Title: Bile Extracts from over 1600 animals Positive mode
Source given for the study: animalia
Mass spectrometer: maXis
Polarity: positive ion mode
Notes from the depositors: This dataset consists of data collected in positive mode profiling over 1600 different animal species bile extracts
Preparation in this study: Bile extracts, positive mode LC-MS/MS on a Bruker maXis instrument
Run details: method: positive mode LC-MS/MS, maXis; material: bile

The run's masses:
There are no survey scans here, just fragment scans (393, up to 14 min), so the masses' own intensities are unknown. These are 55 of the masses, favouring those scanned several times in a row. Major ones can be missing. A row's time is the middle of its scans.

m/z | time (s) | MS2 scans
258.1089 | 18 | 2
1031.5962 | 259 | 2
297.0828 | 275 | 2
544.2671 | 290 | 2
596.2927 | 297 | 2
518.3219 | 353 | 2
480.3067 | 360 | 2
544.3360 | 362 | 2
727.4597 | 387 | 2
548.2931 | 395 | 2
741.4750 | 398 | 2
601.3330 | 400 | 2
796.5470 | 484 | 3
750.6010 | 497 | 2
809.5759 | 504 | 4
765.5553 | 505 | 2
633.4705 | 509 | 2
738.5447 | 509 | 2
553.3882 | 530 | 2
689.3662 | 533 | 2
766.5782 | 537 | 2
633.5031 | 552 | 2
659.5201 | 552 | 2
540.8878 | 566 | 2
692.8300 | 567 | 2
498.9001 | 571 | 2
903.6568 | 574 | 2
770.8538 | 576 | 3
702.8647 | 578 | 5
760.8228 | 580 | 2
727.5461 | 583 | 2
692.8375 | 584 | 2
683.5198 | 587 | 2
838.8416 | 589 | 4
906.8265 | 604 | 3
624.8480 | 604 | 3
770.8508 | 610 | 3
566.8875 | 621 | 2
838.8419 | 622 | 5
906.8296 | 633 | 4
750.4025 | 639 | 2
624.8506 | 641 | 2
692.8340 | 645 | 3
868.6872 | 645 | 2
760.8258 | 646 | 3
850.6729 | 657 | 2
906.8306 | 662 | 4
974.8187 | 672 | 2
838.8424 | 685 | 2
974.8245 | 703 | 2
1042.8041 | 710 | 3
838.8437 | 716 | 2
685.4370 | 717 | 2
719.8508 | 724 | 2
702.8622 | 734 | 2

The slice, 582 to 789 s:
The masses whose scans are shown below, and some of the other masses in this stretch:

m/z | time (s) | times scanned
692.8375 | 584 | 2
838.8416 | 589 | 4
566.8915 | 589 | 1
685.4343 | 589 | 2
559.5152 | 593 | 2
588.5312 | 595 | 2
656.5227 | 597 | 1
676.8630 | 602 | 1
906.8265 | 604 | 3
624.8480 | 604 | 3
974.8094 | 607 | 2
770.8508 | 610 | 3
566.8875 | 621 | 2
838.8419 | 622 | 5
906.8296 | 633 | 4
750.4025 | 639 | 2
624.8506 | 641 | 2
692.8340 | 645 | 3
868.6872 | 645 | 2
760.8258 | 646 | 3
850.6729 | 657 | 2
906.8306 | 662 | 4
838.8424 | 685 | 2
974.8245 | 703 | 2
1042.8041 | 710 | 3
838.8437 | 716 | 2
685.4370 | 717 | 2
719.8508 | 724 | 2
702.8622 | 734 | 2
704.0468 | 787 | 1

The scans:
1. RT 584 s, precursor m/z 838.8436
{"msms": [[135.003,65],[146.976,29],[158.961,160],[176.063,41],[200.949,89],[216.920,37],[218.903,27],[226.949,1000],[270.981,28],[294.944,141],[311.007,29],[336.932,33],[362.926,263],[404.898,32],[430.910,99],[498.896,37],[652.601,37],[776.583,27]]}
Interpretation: Likely salt cluster ion. (p = 0.89)

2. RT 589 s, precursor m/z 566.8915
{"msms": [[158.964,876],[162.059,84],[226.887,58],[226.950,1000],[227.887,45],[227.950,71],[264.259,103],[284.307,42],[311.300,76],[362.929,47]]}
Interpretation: Likely salt cluster ion. (p = 0.80)

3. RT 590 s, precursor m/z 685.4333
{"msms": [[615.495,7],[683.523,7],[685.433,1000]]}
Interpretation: The ion is C42H63NaO4P+. This ion alone may not settle the call.

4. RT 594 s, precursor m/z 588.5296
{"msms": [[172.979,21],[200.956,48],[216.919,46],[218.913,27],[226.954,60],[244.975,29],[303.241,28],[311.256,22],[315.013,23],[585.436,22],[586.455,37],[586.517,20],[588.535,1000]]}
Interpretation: Best ion formula, uncertain: C38H70NO3+. This scan alone may not settle the call.

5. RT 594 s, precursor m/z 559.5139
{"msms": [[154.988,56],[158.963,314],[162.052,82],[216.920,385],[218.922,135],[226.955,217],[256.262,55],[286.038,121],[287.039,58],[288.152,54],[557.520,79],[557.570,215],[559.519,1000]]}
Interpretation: Likely inorganic or metal-containing ion. (p = 0.80)

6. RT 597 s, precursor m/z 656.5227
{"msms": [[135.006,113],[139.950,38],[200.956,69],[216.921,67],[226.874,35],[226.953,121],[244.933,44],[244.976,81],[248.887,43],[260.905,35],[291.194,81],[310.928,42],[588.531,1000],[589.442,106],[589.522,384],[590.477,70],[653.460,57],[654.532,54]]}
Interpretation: Likely inorganic or metal-containing ion. (p = 0.80)

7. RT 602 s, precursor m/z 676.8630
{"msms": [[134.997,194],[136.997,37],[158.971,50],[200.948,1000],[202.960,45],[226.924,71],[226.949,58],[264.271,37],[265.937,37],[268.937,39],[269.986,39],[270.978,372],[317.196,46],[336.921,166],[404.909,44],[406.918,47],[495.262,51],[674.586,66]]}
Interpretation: Likely inorganic or metal-containing ion. (p = 0.80)

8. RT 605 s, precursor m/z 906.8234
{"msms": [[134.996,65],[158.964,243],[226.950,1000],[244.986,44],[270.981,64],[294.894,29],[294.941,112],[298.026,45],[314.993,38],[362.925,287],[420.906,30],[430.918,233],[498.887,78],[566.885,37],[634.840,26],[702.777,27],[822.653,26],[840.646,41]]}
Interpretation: Likely salt cluster ion. (p = 0.90)

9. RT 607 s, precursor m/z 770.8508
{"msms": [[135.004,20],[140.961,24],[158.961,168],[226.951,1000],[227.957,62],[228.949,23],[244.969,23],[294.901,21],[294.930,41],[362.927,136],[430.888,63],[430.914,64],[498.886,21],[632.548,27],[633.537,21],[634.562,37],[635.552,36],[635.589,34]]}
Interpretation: Likely salt cluster ion. This scan alone may not settle the call. (p = 0.88)

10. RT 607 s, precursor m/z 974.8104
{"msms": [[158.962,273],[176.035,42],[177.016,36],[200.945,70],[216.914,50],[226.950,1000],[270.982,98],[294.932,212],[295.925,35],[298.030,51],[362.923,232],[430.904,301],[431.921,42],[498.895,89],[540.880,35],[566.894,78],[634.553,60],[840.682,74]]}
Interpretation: Likely salt cluster ion. (p = 0.88)

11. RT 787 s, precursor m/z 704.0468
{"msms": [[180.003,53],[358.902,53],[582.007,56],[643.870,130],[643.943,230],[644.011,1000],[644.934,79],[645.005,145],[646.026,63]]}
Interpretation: Ion C18H21F3N3O23+; neutral C18H20F3N3O23, RDBE 9; structure open.
Peak assignments:
646.026 C15H18F2N3O23+
645.005 C17H16F3O23+
644.011 C15H16F2N3O23+

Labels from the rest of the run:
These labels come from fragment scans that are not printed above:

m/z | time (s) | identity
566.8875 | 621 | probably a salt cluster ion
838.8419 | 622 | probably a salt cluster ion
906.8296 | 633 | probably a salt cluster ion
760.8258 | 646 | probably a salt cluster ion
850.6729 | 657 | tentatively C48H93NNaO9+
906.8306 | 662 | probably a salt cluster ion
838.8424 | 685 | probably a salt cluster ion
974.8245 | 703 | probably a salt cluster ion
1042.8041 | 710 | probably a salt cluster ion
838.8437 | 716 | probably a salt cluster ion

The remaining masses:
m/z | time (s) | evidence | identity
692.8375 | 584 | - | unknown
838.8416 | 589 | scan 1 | probably a salt cluster ion
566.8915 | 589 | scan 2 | probably a salt cluster ion
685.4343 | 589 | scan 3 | probably C42H63NaO4P+
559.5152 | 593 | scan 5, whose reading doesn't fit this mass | unknown
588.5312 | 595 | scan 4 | tentatively C38H70NO3+
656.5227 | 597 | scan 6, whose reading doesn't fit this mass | unknown
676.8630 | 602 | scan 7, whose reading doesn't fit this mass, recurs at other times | unknown (perhaps background, or a peak's tail)
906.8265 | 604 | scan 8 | probably a salt cluster ion
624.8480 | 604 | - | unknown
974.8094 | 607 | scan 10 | probably a salt cluster ion
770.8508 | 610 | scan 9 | probably a salt cluster ion
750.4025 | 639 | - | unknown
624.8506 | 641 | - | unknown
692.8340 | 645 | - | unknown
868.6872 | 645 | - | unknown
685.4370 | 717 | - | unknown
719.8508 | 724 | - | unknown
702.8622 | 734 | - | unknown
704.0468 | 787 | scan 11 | C18H21F3N3O23+